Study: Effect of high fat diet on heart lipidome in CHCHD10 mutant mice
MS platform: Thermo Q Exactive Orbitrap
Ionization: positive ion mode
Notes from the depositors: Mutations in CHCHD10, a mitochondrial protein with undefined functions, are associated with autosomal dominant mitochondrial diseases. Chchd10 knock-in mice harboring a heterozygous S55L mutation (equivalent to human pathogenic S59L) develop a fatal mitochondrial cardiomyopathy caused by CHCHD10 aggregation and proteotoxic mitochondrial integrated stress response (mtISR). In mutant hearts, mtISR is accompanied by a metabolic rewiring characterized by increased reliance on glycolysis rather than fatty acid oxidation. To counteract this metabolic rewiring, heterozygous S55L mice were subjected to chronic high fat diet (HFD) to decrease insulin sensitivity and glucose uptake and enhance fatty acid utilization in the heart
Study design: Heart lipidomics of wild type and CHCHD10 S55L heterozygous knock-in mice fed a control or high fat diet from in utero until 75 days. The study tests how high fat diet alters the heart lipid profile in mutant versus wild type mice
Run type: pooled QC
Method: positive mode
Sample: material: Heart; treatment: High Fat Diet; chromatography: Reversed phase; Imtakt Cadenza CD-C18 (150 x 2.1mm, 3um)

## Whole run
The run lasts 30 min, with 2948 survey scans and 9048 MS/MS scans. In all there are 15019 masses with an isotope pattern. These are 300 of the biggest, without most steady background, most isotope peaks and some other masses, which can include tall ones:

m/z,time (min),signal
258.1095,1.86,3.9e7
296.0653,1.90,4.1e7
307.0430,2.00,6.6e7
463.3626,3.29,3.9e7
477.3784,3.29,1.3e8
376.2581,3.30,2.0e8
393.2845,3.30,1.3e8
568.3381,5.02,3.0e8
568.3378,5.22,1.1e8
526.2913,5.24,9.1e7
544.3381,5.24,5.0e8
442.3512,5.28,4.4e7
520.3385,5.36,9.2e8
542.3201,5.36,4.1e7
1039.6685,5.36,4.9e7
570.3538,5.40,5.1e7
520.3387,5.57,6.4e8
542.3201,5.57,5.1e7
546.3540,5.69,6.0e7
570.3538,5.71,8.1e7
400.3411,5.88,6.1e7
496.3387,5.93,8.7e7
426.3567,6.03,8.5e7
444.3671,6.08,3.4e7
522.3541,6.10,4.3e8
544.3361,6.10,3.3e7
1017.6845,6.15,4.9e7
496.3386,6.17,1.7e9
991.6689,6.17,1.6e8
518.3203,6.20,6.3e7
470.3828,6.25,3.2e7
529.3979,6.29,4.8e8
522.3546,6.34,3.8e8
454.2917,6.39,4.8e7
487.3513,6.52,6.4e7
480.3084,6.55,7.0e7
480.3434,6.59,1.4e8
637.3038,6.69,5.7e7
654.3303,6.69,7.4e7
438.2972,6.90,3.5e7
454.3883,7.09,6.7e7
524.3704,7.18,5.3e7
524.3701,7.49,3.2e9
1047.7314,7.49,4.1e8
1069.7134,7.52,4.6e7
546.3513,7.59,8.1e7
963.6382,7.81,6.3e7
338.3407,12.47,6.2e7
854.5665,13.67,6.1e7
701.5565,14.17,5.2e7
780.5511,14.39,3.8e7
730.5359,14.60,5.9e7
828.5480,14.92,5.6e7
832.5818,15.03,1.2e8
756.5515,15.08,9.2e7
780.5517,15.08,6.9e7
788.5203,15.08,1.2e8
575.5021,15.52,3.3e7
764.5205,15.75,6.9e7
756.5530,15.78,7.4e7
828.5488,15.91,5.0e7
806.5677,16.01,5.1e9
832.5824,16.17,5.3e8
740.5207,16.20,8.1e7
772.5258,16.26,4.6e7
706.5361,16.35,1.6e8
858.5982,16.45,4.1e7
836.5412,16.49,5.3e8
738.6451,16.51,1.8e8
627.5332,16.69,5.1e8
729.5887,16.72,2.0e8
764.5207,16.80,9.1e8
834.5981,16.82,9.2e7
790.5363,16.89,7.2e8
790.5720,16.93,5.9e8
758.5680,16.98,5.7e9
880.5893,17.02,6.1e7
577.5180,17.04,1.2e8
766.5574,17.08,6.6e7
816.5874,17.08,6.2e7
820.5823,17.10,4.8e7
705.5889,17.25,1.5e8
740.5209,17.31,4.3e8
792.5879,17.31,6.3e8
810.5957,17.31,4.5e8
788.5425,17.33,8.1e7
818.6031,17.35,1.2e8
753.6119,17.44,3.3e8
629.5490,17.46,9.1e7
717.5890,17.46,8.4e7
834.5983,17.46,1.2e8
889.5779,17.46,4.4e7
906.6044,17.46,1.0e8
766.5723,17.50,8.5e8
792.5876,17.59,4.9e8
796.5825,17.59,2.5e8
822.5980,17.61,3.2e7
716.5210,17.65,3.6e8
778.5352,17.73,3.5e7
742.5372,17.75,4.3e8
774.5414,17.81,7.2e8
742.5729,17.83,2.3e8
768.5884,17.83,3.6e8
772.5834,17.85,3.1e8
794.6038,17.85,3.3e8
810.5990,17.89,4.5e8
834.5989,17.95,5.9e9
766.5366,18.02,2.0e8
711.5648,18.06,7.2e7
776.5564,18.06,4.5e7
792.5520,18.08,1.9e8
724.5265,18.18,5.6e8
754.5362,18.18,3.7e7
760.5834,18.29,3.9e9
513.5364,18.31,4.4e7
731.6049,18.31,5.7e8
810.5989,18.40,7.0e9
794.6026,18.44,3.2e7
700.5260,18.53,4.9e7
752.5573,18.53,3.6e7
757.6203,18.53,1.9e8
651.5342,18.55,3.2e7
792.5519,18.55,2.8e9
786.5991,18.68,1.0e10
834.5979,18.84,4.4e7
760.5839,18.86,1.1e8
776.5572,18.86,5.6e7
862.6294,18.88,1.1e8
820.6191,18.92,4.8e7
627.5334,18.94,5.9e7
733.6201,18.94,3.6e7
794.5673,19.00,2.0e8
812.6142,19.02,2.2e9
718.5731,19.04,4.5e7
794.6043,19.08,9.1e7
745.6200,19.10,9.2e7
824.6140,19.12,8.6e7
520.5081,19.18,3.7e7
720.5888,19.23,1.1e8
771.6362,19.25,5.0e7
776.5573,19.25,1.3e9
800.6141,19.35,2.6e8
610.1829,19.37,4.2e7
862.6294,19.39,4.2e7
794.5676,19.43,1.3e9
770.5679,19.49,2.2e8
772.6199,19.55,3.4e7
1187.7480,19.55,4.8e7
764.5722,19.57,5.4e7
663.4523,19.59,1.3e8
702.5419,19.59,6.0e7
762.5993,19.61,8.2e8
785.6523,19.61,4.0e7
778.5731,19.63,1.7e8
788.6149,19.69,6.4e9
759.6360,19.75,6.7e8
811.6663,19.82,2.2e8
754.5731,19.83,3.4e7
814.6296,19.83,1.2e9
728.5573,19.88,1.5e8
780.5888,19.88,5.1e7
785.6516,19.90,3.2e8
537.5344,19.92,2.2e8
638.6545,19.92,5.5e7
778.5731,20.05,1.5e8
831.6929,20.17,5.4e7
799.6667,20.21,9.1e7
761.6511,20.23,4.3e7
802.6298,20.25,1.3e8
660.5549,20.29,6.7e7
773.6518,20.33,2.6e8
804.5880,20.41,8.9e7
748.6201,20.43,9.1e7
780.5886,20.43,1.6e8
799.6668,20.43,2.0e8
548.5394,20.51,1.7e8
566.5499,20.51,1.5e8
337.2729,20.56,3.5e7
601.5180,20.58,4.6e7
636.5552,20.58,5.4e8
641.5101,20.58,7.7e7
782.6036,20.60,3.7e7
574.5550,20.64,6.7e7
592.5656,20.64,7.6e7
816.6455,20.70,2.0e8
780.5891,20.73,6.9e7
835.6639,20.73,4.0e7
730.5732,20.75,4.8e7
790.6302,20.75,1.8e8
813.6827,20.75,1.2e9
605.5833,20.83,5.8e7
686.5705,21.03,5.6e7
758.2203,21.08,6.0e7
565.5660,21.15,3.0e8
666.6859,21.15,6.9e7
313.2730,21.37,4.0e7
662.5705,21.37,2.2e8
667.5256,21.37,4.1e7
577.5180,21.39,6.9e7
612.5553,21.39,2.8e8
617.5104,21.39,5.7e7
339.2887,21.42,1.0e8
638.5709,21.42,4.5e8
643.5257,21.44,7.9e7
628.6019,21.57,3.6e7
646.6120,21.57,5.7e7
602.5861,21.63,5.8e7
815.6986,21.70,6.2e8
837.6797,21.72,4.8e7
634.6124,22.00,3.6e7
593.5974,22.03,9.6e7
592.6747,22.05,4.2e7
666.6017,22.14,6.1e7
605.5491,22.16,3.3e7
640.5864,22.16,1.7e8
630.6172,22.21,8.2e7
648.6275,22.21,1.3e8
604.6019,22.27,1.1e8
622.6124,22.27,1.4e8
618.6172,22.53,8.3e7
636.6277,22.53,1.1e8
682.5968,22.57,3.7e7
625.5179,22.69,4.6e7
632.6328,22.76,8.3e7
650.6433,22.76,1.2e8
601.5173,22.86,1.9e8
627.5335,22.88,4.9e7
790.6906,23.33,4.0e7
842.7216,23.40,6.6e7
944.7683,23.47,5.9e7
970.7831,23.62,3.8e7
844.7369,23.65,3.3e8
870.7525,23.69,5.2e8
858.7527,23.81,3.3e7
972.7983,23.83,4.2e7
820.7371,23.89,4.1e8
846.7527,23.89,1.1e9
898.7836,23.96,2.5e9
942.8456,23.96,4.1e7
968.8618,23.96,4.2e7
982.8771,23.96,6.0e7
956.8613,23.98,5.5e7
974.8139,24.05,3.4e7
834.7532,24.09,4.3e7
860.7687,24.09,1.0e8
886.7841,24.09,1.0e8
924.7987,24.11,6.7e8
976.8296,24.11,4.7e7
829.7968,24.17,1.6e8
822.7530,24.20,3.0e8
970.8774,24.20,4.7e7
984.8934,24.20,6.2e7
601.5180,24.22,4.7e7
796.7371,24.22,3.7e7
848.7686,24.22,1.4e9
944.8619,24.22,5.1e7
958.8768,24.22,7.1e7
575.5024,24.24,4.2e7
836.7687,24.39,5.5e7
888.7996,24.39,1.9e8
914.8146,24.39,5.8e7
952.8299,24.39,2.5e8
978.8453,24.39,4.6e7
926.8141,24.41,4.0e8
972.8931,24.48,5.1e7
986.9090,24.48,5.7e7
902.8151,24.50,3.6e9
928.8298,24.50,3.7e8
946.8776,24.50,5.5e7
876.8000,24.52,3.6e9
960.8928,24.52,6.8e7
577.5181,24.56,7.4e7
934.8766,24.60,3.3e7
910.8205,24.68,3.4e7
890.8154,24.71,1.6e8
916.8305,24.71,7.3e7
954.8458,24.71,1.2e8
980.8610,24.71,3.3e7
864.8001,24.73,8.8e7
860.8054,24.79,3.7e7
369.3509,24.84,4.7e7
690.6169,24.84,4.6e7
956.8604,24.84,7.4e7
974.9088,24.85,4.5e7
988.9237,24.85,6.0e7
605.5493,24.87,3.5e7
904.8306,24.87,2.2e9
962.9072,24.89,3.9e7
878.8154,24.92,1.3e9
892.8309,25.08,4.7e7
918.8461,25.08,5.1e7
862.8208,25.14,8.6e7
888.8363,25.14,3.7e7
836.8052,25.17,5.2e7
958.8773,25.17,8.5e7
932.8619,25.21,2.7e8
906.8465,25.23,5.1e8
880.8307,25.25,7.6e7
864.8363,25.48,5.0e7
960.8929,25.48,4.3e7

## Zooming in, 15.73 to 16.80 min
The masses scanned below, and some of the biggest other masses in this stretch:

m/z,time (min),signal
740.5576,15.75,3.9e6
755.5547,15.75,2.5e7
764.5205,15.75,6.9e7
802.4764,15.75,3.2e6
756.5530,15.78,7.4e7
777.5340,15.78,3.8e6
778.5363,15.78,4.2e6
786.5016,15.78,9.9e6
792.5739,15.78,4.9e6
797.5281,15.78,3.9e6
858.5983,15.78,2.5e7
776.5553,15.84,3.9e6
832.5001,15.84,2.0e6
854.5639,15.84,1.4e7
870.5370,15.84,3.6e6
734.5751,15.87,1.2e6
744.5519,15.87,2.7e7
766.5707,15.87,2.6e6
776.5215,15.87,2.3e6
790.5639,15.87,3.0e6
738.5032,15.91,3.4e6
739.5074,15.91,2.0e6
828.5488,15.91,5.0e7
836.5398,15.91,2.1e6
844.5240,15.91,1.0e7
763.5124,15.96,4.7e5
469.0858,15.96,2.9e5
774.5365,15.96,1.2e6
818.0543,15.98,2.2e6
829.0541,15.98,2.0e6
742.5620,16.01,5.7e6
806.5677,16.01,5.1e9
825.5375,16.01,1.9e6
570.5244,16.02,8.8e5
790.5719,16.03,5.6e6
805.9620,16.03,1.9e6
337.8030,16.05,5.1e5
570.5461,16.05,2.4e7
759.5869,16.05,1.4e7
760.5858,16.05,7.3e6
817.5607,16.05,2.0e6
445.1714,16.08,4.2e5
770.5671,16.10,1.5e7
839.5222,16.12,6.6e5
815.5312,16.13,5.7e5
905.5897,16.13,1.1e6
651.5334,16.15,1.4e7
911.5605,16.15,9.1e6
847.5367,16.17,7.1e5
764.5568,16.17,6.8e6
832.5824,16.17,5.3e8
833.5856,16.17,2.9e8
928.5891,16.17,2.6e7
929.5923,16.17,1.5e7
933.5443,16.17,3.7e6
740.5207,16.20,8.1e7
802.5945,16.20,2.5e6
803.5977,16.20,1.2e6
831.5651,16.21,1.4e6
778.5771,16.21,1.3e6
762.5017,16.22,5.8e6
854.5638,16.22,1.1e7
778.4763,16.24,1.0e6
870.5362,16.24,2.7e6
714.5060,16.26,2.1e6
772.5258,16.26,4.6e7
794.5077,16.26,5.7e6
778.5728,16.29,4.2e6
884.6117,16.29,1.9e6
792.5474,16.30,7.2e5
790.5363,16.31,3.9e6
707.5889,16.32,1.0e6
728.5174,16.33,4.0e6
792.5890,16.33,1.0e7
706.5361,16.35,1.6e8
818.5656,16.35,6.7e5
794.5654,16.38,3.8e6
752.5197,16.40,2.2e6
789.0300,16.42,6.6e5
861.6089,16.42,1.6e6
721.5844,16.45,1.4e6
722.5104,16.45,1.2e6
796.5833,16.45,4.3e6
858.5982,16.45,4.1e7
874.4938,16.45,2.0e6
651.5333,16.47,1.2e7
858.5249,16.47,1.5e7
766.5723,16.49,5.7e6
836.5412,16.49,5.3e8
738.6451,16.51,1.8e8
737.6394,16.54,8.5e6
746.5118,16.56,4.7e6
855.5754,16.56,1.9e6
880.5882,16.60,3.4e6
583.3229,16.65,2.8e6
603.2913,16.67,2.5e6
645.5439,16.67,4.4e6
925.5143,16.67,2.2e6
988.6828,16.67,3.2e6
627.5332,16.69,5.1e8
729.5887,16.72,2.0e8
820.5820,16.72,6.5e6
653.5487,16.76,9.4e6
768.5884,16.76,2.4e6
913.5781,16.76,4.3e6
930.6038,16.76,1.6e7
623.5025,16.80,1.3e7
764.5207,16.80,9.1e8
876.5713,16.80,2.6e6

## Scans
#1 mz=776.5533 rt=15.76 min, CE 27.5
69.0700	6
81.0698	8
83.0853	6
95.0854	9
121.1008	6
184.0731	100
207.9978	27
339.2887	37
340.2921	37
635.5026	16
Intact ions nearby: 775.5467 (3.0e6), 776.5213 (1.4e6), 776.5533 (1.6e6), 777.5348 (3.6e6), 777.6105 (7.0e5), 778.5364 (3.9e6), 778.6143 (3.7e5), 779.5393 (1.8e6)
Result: Fragments with one fitting formula: 121.1008 C9H13+, 95.0854 C7H11+, 83.0853 C6H11+, 81.0698 C6H9+, 69.0700 C5H9+.

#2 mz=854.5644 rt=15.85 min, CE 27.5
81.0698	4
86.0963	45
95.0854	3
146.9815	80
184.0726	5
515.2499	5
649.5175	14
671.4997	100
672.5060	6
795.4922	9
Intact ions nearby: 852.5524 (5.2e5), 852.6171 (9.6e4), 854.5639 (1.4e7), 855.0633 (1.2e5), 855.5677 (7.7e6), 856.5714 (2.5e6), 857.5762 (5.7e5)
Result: Ion C48H82NNaO8P+, likely [M+Na]+ of C48H82NO8P; structure open. Likely class: Glycerophospholipids.
Peak formulas, by exact mass:
86.0963: C5H12N+
146.9815: C2H5NaO4P+
795.4922: C45H73NaO8P+

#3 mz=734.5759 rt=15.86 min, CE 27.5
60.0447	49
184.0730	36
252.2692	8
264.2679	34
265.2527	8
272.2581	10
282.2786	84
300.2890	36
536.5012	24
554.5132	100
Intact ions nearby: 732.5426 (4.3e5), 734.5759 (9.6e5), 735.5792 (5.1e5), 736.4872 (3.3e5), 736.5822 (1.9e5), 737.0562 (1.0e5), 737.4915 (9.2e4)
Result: [M+H]+ of C40H79NO10. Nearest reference: HexCer 34:0;O4; the fit is partial. Sum composition; the individual chains are not resolved. Class: hexosylceramide.
Peak formulas, by exact mass:
252.2692: C17H34N+
264.2679: C18H34N+
265.2527: C18H33O+
272.2581: C16H34NO2+
282.2786: C18H36NO+
300.2890: C18H38NO2+
536.5012: C34H66NO3+
554.5132: C34H68NO4+

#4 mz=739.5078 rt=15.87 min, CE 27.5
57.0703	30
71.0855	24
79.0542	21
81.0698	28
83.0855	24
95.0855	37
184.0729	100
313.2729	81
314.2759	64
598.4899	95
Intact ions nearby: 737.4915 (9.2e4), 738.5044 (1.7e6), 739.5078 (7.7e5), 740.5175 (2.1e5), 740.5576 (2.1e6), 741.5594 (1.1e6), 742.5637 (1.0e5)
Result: Tentative composition C41H73NO8P+. Likely class: Glycerophospholipids. The selected precursor is its M+1 isotope peak.

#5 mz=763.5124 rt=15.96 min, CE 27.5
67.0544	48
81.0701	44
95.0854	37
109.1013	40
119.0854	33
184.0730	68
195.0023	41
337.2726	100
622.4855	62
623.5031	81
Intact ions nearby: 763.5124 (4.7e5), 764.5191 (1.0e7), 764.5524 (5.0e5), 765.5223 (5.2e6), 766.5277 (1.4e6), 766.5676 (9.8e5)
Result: Fragments with one fitting formula: 119.0854 C9H11+, 109.1013 C8H13+, 95.0854 C7H11+, 81.0701 C6H9+, 67.0544 C5H7+.

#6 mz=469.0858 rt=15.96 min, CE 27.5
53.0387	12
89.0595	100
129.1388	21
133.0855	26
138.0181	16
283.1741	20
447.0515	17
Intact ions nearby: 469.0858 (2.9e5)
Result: Fragments with one fitting formula: 133.0855 C6H13O3+, 129.1388 C7H17N2+, 89.0595 C4H9O2+, 53.0387 C4H5+. Commonly read as 133.0855 (polyethylene glycol unit), 89.0595 (polyethylene glycol unit), though other structures fit.

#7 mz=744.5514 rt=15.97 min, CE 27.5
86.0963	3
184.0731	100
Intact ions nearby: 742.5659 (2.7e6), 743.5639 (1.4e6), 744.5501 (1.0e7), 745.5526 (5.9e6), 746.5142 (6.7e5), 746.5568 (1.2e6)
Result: Ion C41H79NO8P+, likely [M+H]+ of C41H78NO8P; structure open. Likely class: Glycerophospholipids.

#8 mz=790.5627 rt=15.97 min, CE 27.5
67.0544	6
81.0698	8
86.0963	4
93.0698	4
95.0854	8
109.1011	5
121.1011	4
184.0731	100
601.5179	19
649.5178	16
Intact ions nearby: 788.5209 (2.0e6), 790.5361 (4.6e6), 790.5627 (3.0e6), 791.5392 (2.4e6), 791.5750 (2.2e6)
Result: Fragments with one fitting formula: 109.1011 C8H13+, 95.0854 C7H11+, 81.0698 C6H9+, 67.0544 C5H7+. The spectrum may be mixed.

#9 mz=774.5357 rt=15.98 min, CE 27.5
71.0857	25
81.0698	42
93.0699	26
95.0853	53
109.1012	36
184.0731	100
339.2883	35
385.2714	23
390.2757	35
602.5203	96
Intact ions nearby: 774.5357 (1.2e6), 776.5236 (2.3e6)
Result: Fragments with one fitting formula: 109.1012 C8H13+, 95.0853 C7H11+, 93.0699 C7H9+, 81.0698 C6H9+, 71.0857 C5H11+.

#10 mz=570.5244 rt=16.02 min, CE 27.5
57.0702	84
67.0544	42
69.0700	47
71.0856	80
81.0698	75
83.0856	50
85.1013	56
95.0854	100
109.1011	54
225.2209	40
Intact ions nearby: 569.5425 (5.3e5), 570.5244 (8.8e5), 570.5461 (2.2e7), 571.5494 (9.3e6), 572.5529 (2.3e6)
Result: Ranked ion formulas (unconfirmed): C38H68NO2+, score 0.78. If C38H68NO2+: assigned product ions: 225.2209 C15H29O+, 109.1011 C8H13+, 95.0854 C7H11+, 85.1013 C6H13+, 83.0856 C6H11+, 81.0698 C6H9+, 71.0856 C5H11+, 69.0700 C5H9+, 67.0544 C5H7+, 57.0702 C4H9+. The spectrum may be mixed.

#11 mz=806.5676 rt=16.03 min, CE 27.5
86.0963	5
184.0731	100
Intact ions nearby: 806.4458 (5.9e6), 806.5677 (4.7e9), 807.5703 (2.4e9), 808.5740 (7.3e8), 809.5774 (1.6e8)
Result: Lipid PC 38:6 (C46H80NO8P, [M+H]+); chains and positions are not fixed.
Peak formulas, by exact mass:
86.0963: C5H12N+

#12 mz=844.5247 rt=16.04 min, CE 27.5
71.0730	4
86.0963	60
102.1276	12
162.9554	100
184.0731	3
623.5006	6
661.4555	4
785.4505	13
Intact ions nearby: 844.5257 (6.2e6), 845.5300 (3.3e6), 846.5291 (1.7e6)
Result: Lipid PC 38:6 (C46H80NO8P, [M+K]+); chains and positions are not fixed. Another ion of the same compound would help confirm this.
Peak formulas, by exact mass:
86.0963: C5H12N+
102.1276: C6H16N+
162.9554: C2H5KO4P+
661.4555: C34H71KO7P+
785.4505: C43H71KO8P+

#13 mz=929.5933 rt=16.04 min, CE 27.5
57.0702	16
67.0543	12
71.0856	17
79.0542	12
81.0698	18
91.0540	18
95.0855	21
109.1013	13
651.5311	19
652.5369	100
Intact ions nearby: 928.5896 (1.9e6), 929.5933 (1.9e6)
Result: Tentative composition C49H87NO13P+. The selected precursor is its M+1 isotope peak.

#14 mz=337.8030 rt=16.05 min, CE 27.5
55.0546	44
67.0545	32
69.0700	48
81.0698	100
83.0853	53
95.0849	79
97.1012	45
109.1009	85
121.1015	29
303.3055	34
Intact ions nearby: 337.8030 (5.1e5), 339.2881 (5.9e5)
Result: Fragments with one fitting formula: 121.1015 C9H13+, 109.1009 C8H13+, 97.1012 C7H13+, 95.0849 C7H11+, 83.0853 C6H11+, 81.0698 C6H9+, 69.0700 C5H9+, 67.0545 C5H7+, 55.0546 C4H7+.

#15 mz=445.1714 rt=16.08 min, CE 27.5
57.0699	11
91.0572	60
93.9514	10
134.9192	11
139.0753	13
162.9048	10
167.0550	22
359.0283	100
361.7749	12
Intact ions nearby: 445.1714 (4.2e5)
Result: Fragments with one fitting formula: 139.0753 C8H11O2+, 57.0699 C4H9+.

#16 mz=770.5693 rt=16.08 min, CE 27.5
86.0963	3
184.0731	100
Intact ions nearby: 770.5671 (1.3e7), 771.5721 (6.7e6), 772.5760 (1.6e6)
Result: Ion formula C43H81NO8P+; adduct and structure open. Likely class: Glycerophospholipids.

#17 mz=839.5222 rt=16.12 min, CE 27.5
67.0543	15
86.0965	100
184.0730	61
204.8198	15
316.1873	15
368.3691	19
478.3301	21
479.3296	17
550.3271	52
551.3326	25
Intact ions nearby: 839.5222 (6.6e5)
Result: Fragments with one fitting formula: 86.0965 C5H12N+, 67.0543 C5H7+.

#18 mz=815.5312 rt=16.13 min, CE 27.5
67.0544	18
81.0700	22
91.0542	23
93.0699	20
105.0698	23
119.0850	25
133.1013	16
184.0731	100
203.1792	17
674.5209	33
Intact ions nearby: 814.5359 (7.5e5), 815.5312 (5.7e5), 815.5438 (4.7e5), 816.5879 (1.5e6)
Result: Fragments with one fitting formula: 133.1013 C10H13+, 119.0850 C9H11+, 105.0698 C8H9+, 93.0699 C7H9+, 91.0542 C7H7+, 81.0700 C6H9+, 67.0544 C5H7+. Commonly read as 91.0542 (benzyl or tropylium), though other structures fit.

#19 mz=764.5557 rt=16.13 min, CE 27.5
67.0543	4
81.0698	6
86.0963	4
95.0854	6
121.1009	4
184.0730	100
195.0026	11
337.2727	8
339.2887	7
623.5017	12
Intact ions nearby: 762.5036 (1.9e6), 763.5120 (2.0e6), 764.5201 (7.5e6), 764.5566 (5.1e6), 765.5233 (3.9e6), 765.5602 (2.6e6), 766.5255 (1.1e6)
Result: Ion C44H79NO7P+, likely [M+H]+ of C44H78NO7P; structure open. Likely class: Glycerophospholipids.
Peak formulas, by exact mass:
67.0543: C5H7+
81.0698: C6H9+
86.0963: C5H12N+
95.0854: C7H11+
337.2727: C21H37O3+
339.2887: C21H39O3+

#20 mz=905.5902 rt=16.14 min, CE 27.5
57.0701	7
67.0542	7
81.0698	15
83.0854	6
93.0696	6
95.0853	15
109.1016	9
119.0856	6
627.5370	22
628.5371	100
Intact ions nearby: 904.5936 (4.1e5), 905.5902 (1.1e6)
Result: Tentative composition C47H87NO13P+. The selected precursor is its M+1 isotope peak.

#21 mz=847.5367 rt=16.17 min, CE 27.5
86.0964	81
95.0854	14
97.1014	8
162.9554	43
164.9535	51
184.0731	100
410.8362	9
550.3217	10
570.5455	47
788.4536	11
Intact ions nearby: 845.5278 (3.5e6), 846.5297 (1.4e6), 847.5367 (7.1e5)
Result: Fragments with one fitting formula: 97.1014 C7H13+, 95.0854 C7H11+, 86.0964 C5H12N+.

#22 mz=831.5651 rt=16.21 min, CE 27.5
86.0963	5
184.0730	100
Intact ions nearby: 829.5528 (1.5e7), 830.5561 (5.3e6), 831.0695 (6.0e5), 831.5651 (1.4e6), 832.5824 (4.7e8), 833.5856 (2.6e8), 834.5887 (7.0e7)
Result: Tentative composition C47H80N2O8P+. Another ion of the same compound would help confirm this.
Peak formulas, by exact mass:
86.0963: C5H12N+

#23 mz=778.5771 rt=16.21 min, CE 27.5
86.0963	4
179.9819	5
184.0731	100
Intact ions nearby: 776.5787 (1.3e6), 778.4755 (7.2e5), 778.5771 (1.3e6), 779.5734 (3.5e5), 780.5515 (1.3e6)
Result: Tentative composition C45H81NO7P+.

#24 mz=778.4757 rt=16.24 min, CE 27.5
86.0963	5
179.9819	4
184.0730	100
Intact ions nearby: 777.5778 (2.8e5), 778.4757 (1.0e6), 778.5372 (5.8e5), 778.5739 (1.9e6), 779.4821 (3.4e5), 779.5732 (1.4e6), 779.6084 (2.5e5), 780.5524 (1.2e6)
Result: Probably PE 36:4, C41H74NO8P, as [M+K]+. Another ion of the same compound would help confirm this. The spectrum may be mixed.
Peak formulas, by exact mass:
86.0963: C5H12N+

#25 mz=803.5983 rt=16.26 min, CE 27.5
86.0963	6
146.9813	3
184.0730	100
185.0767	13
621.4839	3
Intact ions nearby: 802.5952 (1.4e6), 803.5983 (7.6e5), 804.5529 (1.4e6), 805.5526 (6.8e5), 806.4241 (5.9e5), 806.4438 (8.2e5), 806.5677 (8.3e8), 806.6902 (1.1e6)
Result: Probably PC 36:2;O, C44H84NO9P, as [M+H]+. The selected precursor is its M+1 isotope peak.

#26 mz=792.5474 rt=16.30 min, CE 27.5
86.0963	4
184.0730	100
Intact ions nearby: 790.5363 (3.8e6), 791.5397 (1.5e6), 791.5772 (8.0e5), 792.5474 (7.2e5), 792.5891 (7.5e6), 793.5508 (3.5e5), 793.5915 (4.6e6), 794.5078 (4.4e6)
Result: Tentative composition C43H80NNaO8P+. Likely class: Glycerophospholipids. Another ion of the same compound would help confirm this. The spectrum may be mixed.

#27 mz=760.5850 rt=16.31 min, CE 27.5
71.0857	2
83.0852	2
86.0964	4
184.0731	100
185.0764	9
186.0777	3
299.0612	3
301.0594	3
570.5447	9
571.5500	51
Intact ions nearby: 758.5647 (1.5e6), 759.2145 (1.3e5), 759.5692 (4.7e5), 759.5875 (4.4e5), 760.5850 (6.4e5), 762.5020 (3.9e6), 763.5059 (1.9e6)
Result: Fragments are those of a phosphatidylcholine. Mass fits PC 34:1, C42H82NO8P, as [M+H]+.
Peak formulas, by exact mass:
570.5447: C35H72NO4+

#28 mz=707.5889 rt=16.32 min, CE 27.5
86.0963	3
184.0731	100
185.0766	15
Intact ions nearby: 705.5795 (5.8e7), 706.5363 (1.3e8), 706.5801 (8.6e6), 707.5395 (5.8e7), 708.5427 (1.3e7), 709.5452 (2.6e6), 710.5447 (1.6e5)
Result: Ranked ion formulas (unconfirmed): C40H80N2NaO6+, score 0.19. The spectrum may be mixed.

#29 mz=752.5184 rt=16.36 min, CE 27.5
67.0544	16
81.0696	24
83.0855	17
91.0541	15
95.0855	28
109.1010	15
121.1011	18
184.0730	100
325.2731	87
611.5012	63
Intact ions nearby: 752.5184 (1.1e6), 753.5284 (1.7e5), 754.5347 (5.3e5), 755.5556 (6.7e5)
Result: Ion formula C42H75NO8P+; adduct and structure open. Likely class: Glycerophospholipids.
Peak formulas, by exact mass:
67.0544: C5H7+
81.0696: C6H9+
83.0855: C6H11+
91.0541: C7H7+
95.0855: C7H11+
109.1010: C8H13+
121.1011: C9H13+
325.2731: C20H37O3+

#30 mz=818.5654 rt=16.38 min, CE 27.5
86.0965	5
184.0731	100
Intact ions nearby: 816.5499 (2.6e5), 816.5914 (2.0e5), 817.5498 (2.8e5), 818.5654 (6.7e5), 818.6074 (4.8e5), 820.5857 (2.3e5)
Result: Ion formula C45H82NNaO8P+; adduct and structure open. Likely class: Glycerophospholipids. Another ion of the same compound would help confirm this.
Peak formulas, by exact mass:
86.0965: C5H12N+

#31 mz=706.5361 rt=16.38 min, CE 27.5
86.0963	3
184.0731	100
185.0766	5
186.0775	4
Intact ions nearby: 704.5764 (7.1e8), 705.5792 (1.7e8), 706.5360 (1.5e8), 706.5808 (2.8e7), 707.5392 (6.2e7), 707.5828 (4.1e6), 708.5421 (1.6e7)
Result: Ion C38H77NO8P+, likely [M+H]+ of C38H76NO8P; structure open. Likely class: Glycerophospholipids.

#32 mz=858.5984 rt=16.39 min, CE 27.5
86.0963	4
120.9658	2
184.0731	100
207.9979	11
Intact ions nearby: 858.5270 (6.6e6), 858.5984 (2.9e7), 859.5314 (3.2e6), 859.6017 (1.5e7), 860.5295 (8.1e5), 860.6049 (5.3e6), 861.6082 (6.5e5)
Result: Level 3: PC 42:8 | C50H84NO8P | [M+H]+.
Peak formulas, by exact mass:
86.0963: C5H12N+

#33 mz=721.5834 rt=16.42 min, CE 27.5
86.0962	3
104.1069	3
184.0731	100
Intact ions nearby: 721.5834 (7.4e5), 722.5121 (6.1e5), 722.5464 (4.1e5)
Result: Ion C39H82N2O7P+, likely [M+H]+ of C39H81N2O7P; structure open.

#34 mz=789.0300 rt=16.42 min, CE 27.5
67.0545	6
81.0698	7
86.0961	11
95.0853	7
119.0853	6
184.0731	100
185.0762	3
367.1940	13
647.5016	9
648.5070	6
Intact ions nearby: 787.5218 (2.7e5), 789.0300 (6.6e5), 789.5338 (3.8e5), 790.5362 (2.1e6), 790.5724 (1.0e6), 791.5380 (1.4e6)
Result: Fragments with one fitting formula: 119.0853 C9H11+, 95.0853 C7H11+, 86.0961 C5H12N+, 81.0698 C6H9+, 67.0545 C5H7+.

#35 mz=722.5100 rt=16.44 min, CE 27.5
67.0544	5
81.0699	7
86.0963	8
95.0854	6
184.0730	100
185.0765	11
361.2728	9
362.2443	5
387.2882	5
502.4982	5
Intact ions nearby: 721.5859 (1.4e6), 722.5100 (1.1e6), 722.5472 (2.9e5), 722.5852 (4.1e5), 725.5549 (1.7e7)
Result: Tentative composition C41H73NO7P+. Likely class: Glycerophospholipids.
Peak formulas, by exact mass:
67.0544: C5H7+
81.0699: C6H9+
86.0963: C5H12N+
95.0854: C7H11+
361.2728: C23H37O3+
362.2443: C18H37NO4P+
387.2882: C25H39O3+
502.4982: C34H64NO+

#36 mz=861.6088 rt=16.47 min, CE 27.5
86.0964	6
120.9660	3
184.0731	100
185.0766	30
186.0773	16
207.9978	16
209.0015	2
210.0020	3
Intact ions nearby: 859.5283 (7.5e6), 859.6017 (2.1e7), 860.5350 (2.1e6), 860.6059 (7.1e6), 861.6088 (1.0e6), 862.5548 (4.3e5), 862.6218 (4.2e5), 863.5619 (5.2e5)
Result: Tentative composition C49H86N2O8P+. Another ion of the same compound would help confirm this.
Peak formulas, by exact mass:
86.0964: C5H12N+

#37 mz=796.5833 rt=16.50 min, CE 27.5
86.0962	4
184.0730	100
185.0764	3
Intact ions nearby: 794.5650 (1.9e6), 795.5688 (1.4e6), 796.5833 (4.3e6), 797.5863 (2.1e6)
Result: Ion C45H83NO8P+, likely [M+H]+ of C45H82NO8P; structure open. Likely class: Glycerophospholipids.

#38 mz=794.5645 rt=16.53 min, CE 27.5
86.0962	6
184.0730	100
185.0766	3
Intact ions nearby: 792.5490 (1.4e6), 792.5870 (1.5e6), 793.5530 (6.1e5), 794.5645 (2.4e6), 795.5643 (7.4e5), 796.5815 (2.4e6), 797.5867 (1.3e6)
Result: Ion formula C45H81NO8P+; adduct and structure open. Likely class: Glycerophospholipids.
Peak formulas, by exact mass:
86.0962: C5H12N+

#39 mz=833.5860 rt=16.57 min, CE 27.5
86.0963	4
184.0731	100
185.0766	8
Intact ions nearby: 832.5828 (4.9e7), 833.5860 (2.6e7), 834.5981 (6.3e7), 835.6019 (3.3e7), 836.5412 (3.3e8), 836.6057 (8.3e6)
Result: Lipid PC 40:7 (C48H82NO8P, [M+H]+); chains and positions are not fixed. The selected precursor is its M+1 isotope peak.

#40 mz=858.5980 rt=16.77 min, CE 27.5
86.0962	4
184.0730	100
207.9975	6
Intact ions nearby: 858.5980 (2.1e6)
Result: phosphatidylcholine; PC 42:8; C50H84NO8P; [M+H]+.
Peak formulas, by exact mass:
86.0962: C5H12N+

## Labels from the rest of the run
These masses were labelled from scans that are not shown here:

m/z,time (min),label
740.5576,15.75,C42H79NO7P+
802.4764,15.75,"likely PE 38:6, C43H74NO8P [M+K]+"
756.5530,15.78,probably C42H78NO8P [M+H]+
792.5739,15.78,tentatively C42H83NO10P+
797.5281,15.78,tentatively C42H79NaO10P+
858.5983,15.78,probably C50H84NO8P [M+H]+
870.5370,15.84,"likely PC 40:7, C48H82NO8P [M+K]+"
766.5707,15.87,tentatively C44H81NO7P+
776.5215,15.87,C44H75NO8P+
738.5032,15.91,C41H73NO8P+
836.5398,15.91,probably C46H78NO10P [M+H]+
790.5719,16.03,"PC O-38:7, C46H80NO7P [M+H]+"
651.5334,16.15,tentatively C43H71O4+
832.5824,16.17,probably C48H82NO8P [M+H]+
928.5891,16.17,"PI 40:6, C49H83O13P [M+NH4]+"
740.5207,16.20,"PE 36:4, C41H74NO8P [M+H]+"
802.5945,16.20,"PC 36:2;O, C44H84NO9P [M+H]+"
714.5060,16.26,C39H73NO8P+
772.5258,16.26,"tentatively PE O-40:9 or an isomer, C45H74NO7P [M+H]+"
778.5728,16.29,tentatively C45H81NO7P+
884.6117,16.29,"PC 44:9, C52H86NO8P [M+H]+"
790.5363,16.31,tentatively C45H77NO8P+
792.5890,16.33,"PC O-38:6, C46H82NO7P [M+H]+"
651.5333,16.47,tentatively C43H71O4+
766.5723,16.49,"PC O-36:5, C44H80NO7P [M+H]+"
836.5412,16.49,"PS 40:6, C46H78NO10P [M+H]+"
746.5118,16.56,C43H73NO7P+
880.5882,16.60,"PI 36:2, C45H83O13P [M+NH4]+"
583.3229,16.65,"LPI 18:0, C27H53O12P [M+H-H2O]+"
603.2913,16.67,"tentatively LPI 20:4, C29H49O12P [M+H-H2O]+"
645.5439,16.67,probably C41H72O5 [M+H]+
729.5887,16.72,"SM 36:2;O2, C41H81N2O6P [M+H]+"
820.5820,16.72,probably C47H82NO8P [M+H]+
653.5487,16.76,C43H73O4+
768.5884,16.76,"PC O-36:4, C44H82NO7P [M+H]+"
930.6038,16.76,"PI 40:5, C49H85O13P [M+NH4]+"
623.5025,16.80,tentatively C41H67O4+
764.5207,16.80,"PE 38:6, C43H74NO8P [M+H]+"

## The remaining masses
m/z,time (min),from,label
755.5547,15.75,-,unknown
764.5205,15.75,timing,probably [M+H]+ of the molecule that gives 802.4764 (likely PE 38:6)
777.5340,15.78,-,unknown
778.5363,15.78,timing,probably [M+Na]+ of the molecule that gives 756.5530 (C42H78NO8P)
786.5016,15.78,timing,probably [M+Na]+ of the molecule that gives 802.4764 (likely PE 38:6)
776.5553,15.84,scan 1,unknown
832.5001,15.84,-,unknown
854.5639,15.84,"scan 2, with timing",probably [M+Na]+ of the molecule that gives 870.5370 (likely PC 40:7)
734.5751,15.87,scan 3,"tentatively HexCer 34:0;O4 or an isomer, C40H79NO10 [M+H]+"
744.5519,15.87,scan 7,probably C41H78NO8P [M+H]+
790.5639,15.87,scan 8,unknown
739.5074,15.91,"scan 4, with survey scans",probably an isotope peak of 738.5032
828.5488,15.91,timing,probably [M+Na]+ of the molecule that gives 844.5240 (likely PC 38:6)
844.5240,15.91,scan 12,"likely PC 38:6, C46H80NO8P [M+K]+"
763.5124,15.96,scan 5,unknown
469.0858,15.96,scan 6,unknown
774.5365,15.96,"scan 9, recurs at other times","unknown (perhaps background, or a peak's tail)"
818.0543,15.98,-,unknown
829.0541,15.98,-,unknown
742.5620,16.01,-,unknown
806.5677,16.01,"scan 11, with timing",probably [M+H]+ of the molecule that gives 844.5240 (likely PC 38:6)
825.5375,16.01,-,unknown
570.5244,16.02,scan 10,unknown
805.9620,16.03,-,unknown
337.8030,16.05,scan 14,unknown
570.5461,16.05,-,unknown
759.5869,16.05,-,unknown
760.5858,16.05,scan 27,"PC 34:1, C42H82NO8P [M+H]+"
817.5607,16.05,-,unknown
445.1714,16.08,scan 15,unknown
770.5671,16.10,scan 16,C43H81NO8P+
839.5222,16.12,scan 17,unknown
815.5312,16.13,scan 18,unknown
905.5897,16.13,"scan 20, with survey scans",probably an isotope peak of 904.5914
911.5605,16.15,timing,probably [M+H]+ of the molecule that gives 928.5891 (PI 40:6)
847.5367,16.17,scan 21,unknown
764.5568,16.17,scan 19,probably C44H78NO7P [M+H]+
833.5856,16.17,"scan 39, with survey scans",probably an isotope peak of 832.5824
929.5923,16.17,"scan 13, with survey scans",probably an isotope peak of 928.5891
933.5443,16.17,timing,probably [M+Na]+ of the molecule that gives 928.5891 (PI 40:6)
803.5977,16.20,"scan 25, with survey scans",probably an isotope peak of 802.5945
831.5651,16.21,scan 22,tentatively C47H80N2O8P+
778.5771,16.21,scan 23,tentatively C45H81NO7P+
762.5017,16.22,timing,probably [M+Na]+ of the molecule that gives 778.4763 (likely PE 36:4)
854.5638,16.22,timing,probably [M+Na]+ of the molecule that gives 832.5824 (C48H82NO8P)
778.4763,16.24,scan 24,"likely PE 36:4, C41H74NO8P [M+K]+ (the spectrum may be mixed)"
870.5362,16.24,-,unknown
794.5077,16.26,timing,probably [M+Na]+ of the molecule that gives 772.5258 (tentatively PE O-40:9 or an isomer)
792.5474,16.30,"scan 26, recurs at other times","tentatively C43H80NNaO8P+ (the spectrum may be mixed) (perhaps background, or a peak's tail)"
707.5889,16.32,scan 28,unknown
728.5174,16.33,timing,probably [M+Na]+ of the molecule that gives 706.5361 (C38H76NO8P)
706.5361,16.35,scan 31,probably C38H76NO8P [M+H]+
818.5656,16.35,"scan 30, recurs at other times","probably C45H82NNaO8P+ (perhaps background, or a peak's tail)"
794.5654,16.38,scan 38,C45H81NO8P+
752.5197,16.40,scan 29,C42H75NO8P+
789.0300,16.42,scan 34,unknown
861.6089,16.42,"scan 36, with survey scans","probably an isotope peak of 858.5982, and not the ion that its scan alone suggests"
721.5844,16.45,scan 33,probably C39H81N2O7P [M+H]+
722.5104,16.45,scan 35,tentatively C41H73NO7P+
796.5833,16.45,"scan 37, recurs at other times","probably C45H82NO8P [M+H]+ (perhaps background, or a peak's tail)"
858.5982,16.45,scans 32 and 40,"PC 42:8, C50H84NO8P [M+H]+"
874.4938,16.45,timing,probably [M+K]+ of the molecule that gives 836.5412 (PS 40:6)
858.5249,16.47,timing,probably [M+Na]+ of the molecule that gives 836.5412 (PS 40:6)
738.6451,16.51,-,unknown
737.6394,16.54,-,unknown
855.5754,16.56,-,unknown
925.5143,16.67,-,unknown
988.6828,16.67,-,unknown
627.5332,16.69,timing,probably [M+H-H2O]+ of the molecule that gives 645.5439 (C41H72O5)
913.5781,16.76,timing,probably [M+H]+ of the molecule that gives 930.6038 (PI 40:5)
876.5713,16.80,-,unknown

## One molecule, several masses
- At 15.75 min, 3 masses probably come from one molecule, likely PE 38:6 (C43H74NO8P): 802.4764 [M+K]+, 764.5205 [M+H]+ and 786.5016 [M+Na]+.
- At 15.78 min, 2 masses probably come from one molecule, C42H78NO8P: 756.5530 [M+H]+ and 778.5363 [M+Na]+.
- At 15.84 min, 2 masses probably come from one molecule, likely PC 40:7 (C48H82NO8P): 870.5370 [M+K]+ and 854.5639 [M+Na]+.
- At 15.91 min, 3 masses probably come from one molecule, likely PC 38:6 (C46H80NO8P): 844.5240 [M+K]+, 806.5677 [M+H]+ and 828.5488 [M+Na]+.
- At 16.17 min, 3 masses probably come from one molecule, PI 40:6 (C49H83O13P): 928.5891 [M+NH4]+, 911.5605 [M+H]+ and 933.5443 [M+Na]+.
- At 16.17 min, 2 masses probably come from one molecule, C48H82NO8P: 832.5824 [M+H]+ and 854.5638 [M+Na]+.
- At 16.24 min, 2 masses probably come from one molecule, likely PE 36:4 (C41H74NO8P): 778.4763 [M+K]+ and 762.5017 [M+Na]+.
- At 16.26 min, 2 masses probably come from one molecule, tentatively PE O-40:9 or an isomer (C45H74NO7P): 772.5258 [M+H]+ and 794.5077 [M+Na]+.
- At 16.35 min, 2 masses probably come from one molecule, C38H76NO8P: 706.5361 [M+H]+ and 728.5174 [M+Na]+.
- At 16.49 min, 3 masses probably come from one molecule, PS 40:6 (C46H78NO10P): 836.5412 [M+H]+, 858.5249 [M+Na]+ and 874.4938 [M+K]+.
- At 16.67 min, 2 masses probably come from one molecule, C41H72O5: 645.5439 [M+H]+ and 627.5332 [M+H-H2O]+.
- At 16.76 min, 2 masses probably come from one molecule, PI 40:5 (C49H85O13P): 930.6038 [M+NH4]+ and 913.5781 [M+H]+.